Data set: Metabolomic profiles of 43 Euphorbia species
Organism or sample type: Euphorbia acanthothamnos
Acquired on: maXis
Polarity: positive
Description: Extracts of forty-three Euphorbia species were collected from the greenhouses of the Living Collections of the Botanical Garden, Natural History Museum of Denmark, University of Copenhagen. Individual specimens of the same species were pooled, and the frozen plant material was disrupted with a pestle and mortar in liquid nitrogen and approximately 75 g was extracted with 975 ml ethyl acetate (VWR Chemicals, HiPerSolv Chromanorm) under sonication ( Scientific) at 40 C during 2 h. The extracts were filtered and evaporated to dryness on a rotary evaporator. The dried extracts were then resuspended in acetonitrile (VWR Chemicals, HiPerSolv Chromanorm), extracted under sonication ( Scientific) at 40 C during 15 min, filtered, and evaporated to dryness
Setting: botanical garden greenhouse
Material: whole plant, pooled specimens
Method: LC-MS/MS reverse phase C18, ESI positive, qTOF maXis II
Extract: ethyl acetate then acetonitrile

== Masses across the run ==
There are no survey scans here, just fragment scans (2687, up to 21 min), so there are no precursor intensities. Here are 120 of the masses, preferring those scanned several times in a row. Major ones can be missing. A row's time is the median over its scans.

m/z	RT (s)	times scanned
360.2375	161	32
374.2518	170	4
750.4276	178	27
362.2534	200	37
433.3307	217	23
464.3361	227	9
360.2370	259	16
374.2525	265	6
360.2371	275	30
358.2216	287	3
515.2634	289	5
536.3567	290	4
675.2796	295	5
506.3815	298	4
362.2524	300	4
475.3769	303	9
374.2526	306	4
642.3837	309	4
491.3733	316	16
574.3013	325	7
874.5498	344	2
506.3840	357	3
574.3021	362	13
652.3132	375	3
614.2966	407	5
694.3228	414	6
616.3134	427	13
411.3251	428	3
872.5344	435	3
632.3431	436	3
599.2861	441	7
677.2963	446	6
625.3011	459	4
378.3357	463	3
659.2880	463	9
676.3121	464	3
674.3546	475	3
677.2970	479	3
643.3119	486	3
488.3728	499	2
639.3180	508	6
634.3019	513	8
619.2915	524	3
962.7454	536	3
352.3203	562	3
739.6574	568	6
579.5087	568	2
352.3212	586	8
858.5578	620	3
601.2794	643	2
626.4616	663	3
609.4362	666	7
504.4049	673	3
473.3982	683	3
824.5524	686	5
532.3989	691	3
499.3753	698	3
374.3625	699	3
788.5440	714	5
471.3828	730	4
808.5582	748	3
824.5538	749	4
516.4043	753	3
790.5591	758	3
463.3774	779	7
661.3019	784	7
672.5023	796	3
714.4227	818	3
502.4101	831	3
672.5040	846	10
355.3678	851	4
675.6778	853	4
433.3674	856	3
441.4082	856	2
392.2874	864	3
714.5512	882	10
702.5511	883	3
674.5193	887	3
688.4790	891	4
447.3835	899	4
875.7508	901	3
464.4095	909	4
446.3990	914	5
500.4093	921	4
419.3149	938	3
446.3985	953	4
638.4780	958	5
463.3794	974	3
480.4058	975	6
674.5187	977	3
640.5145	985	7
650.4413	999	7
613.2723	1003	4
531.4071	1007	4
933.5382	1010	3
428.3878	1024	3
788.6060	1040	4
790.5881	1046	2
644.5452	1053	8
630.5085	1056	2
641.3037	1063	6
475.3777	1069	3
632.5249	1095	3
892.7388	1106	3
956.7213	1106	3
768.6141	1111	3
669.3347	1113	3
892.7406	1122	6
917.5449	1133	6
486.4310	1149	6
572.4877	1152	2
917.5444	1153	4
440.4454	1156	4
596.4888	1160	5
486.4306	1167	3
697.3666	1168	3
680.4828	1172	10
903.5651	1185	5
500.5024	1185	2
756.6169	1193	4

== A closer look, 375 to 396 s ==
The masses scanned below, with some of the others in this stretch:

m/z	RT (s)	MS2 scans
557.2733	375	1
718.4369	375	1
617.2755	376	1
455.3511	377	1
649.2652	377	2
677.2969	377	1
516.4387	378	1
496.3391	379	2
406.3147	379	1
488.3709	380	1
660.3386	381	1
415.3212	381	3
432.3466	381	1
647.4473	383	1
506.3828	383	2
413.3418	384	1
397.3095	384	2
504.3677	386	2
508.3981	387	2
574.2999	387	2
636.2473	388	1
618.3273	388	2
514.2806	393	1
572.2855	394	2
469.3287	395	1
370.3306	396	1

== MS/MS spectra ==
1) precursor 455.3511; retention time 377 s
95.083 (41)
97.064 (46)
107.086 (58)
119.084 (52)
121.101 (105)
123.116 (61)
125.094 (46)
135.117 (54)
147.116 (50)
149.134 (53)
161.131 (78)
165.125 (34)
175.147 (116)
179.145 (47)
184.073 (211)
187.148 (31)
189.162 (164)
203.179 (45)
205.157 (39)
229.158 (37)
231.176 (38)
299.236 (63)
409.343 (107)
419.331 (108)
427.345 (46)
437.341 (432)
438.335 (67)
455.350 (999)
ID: Losses from the precursor: CH2O2 to 409.343. By mass alone: 147.116 C11H15+, 135.117 C10H15+, 123.116 C9H15+. No formula scored well. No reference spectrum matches.

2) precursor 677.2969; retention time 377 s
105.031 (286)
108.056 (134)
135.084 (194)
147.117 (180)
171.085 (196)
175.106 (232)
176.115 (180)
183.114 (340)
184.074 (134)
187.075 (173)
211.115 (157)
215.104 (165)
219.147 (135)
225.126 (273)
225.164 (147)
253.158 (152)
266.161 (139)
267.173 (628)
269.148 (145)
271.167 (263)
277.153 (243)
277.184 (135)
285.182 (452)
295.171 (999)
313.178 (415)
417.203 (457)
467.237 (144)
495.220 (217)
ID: No formula scored well. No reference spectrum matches.

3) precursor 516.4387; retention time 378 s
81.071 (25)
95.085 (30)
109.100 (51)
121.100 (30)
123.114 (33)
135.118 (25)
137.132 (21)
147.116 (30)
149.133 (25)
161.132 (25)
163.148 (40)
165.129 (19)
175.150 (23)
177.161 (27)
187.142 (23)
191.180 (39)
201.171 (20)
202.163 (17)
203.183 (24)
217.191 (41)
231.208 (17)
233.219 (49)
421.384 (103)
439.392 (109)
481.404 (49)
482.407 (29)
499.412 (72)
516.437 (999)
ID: Tentative composition C33H58NO3+.

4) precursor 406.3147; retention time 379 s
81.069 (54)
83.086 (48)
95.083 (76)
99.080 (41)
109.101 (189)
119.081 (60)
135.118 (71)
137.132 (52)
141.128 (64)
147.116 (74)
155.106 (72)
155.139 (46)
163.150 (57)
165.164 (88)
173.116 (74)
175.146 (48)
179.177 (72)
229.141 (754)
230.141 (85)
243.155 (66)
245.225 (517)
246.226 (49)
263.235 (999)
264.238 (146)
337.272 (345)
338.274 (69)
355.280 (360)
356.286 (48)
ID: By mass alone: 155.106 C9H15O2+, 147.116 C11H15+, 137.132 C10H17+, 109.101 C8H13+, 81.069 C6H9+. Tentative formulas, best first: C21H44NO6+, score 0.33. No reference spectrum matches.

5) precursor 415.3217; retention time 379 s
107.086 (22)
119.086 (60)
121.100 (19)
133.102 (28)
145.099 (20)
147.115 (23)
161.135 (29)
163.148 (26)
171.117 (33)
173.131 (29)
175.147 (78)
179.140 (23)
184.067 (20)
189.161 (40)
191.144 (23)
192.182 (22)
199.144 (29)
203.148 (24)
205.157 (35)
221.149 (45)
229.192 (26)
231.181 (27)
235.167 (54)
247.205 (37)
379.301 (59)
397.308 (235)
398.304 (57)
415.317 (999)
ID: Tentative composition C27H43O3+.

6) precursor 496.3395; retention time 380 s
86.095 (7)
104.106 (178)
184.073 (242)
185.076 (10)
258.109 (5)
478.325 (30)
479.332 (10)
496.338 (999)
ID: Level 3: LPC 16:0 | C24H50NO7P | [M+H]+.
Peak formulas, by exact mass: 496.338 precursor | 478.325 C24H49NO6P+ (loss of H2O) | 104.106 C5H14NO+

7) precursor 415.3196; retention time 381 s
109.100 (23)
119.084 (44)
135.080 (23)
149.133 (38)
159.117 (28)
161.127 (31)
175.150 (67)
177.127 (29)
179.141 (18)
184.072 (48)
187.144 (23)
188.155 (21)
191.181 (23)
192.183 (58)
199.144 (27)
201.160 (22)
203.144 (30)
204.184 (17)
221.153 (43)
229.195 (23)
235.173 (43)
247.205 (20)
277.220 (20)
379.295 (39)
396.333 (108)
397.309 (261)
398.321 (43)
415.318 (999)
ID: Ion formula C27H43O3+; adduct and structure open.

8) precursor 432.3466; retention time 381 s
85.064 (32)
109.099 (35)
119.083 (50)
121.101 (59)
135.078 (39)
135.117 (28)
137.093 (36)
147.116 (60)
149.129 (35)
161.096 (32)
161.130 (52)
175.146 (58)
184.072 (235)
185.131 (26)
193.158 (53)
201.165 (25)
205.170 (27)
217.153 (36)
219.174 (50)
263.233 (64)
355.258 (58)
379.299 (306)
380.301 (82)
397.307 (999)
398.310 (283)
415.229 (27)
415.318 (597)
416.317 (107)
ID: Ion formula C27H46NO3+; adduct and structure open. Another ion of the same compound would help confirm this.
Peak formulas, by exact mass: 415.318 C27H43O3+ (loss of NH3) | 397.307 C27H41O2+ (loss of H2O + NH3) | 219.174 C15H23O+ | 193.158 C13H21O+ | 175.146 C13H19+ | 147.116 C11H15+

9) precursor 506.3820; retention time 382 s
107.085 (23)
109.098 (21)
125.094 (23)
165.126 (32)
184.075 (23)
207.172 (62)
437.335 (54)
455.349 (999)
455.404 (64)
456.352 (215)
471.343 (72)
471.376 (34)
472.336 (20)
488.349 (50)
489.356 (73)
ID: Likely formula C30H48O5 ([M+NH4]+, ion C30H52NO5+).

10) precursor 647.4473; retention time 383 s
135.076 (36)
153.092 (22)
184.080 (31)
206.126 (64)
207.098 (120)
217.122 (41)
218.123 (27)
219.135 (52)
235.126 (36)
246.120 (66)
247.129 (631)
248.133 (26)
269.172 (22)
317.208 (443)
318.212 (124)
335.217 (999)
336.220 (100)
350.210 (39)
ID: Ion formula C36H64NaO8+; adduct and structure open.
Peak formulas, by exact mass: 335.217 C18H32NaO4+ | 247.129 C13H20NaO3+ | 217.122 C14H17O2+ | 207.098 C10H16NaO3+

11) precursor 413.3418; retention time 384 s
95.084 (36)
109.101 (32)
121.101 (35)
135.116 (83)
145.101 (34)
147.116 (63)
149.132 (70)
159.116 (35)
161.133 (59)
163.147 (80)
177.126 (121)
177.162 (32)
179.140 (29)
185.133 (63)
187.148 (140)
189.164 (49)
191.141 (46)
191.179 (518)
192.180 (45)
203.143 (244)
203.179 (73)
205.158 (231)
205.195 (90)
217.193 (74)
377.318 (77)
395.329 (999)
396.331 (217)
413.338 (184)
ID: Losses from the precursor: H2O to 395.329. Tentative formulas, best first: C28H45O2+, score 0.91. Assuming C28H45O2+: assigned product ions: 395.329 C28H43O+, 377.318 C28H41+, 217.193 C16H25+, 205.195 C15H25+, 205.158 C14H21O+, 203.179 C15H23+, 191.179 C14H23+, 191.141 C13H19O+, 187.148 C14H19+, 177.126 C12H17O+, 163.147 C12H19+, 149.132 C11H17+, 147.116 C11H15+, 135.116 C10H15+. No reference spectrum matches.

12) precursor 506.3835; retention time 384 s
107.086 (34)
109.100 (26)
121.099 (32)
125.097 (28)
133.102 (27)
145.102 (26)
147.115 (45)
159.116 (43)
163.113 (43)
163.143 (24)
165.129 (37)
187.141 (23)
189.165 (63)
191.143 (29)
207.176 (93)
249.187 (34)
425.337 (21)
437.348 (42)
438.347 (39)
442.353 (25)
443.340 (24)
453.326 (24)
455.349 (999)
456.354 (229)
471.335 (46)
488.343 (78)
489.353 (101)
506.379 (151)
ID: Tentative composition C30H52NO5+. Another ion of the same compound would help confirm this.

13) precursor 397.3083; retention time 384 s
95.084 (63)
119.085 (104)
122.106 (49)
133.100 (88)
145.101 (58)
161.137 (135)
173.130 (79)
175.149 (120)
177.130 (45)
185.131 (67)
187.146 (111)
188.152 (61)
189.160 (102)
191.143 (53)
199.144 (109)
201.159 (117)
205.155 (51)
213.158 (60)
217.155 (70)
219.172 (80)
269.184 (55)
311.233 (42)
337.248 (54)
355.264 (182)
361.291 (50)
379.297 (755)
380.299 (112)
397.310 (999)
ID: Losses from the precursor: H2O to 379.297. Tentative formulas, best first: C27H41O2+, score 0.84. Assuming C27H41O2+: peaks explained: 379.297 C27H39O+, 187.146 C14H19+, 185.131 C14H17+, 145.101 C11H13+, 133.100 C10H13+, 119.085 C9H11+. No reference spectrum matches.

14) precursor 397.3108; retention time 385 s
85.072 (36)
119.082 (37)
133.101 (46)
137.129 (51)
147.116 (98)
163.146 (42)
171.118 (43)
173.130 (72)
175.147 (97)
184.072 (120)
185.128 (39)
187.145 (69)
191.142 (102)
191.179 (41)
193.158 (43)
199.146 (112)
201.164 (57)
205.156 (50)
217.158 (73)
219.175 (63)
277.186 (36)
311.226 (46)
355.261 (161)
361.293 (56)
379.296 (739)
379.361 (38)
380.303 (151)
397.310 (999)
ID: By mass alone: 147.116 C11H15+, 133.101 C10H13+. Tentative formulas, best first: C27H41O2+, score 0.23. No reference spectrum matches.

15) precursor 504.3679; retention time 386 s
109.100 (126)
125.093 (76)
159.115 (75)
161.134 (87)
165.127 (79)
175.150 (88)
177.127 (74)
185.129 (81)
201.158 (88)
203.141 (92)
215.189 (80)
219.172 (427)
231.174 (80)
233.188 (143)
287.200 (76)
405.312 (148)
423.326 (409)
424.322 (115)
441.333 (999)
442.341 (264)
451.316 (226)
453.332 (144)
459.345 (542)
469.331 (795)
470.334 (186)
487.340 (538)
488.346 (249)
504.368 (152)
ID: Likely formula C30H46O5 ([M+NH4]+, ion C30H50NO5+).
Peak formulas, by exact mass: 504.368 precursor | 487.340 C30H47O5+ (loss of NH3) | 459.345 C29H47O4+ (loss of CH3NO) | 451.316 C30H43O3+ (loss of 2 H2O + NH3) | 442.341 C29H46O3+• | 441.333 C29H45O3+ (loss of CH5NO2) | 405.312 C29H41O+ | 233.188 C16H25O+ | 231.174 C16H23O+ | 203.141 C14H19O+ | 177.127 C12H17O+ | 165.127 C11H17O+ | 109.100 C8H13+

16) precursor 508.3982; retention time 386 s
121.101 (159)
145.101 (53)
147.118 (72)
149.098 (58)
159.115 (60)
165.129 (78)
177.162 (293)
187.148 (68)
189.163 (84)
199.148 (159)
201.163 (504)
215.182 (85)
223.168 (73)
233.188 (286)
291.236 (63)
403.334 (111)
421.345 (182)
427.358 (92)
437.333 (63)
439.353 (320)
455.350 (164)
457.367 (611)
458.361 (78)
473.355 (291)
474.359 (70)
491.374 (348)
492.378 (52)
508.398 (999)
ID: Likely formula C30H50O5 ([M+NH4]+, ion C30H54NO5+).

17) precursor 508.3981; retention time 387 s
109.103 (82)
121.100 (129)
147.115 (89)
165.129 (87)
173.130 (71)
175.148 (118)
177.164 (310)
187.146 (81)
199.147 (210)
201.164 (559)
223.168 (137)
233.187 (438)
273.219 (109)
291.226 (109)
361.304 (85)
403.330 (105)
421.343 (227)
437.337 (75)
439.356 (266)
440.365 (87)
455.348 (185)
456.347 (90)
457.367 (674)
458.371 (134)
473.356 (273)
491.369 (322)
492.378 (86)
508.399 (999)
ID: Likely formula C30H50O5 ([M+NH4]+, ion C30H54NO5+).

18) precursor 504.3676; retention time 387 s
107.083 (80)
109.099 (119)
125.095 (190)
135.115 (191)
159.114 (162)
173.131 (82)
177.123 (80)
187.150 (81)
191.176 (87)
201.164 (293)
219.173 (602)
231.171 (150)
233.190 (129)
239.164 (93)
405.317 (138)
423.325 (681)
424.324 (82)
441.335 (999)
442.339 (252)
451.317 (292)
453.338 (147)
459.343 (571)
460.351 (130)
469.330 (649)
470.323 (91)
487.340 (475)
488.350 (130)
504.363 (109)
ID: Likely formula C30H46O5 ([M+NH4]+, ion C30H50NO5+).
Peak formulas, by exact mass: 504.363 precursor | 487.340 C30H47O5+ (loss of NH3) | 470.323 C29H44NO4+ | 469.330 C30H45O4+ (loss of H2O + NH3) | 460.351 C29H48O4+• | 459.343 C29H47O4+ (loss of CH3NO) | 451.317 C30H43O3+ (loss of 2 H2O + NH3) | 441.335 C29H45O3+ (loss of CH5NO2) | 219.173 C15H23O+ | 173.131 C13H17+ | 135.115 C10H15+ | 125.095 C8H13O+

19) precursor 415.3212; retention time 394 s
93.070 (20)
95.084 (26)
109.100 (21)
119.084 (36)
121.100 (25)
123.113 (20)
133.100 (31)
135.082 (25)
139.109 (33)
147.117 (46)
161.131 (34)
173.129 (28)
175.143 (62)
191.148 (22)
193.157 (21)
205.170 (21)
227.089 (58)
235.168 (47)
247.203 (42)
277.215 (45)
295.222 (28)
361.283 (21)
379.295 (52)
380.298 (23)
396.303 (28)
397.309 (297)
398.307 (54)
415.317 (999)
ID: Ion formula C27H43O3+; adduct and structure open.
Peak formulas, by exact mass: 415.317 precursor | 397.309 C27H41O2+ (loss of H2O) | 277.215 C18H29O2+ | 247.203 C17H27O+ | 235.168 C15H23O2+ | 193.157 C13H21O+ | 147.117 C11H15+ | 133.100 C10H13+ | 109.100 C8H13+ | 95.084 C7H11+ | 93.070 C7H9+

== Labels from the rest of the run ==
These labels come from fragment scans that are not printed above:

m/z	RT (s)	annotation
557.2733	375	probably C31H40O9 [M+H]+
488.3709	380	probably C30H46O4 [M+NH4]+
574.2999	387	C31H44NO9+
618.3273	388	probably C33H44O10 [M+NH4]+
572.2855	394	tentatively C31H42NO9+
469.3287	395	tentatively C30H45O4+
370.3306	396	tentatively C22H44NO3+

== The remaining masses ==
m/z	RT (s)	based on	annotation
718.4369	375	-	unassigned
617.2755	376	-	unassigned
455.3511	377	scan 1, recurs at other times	unassigned (perhaps background, or a peak's tail)
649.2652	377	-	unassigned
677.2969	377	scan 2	unassigned
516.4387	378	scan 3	tentatively C33H58NO3+
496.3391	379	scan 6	LPC 16:0, C24H50NO7P [M+H]+
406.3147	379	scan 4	unassigned
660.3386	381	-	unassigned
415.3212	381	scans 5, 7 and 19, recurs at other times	tentatively C27H43O3+ (perhaps background, or a peak's tail)
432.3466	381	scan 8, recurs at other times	probably C27H46NO3+ (perhaps background, or a peak's tail)
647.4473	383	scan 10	C36H64NaO8+
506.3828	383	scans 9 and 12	probably C30H48O5 [M+NH4]+
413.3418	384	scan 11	unassigned
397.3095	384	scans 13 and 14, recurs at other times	unassigned (perhaps background, or a peak's tail)
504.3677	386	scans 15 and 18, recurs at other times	probably C30H46O5 [M+NH4]+ (perhaps background, or a peak's tail)
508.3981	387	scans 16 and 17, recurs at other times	probably C30H50O5 [M+NH4]+ (perhaps background, or a peak's tail)
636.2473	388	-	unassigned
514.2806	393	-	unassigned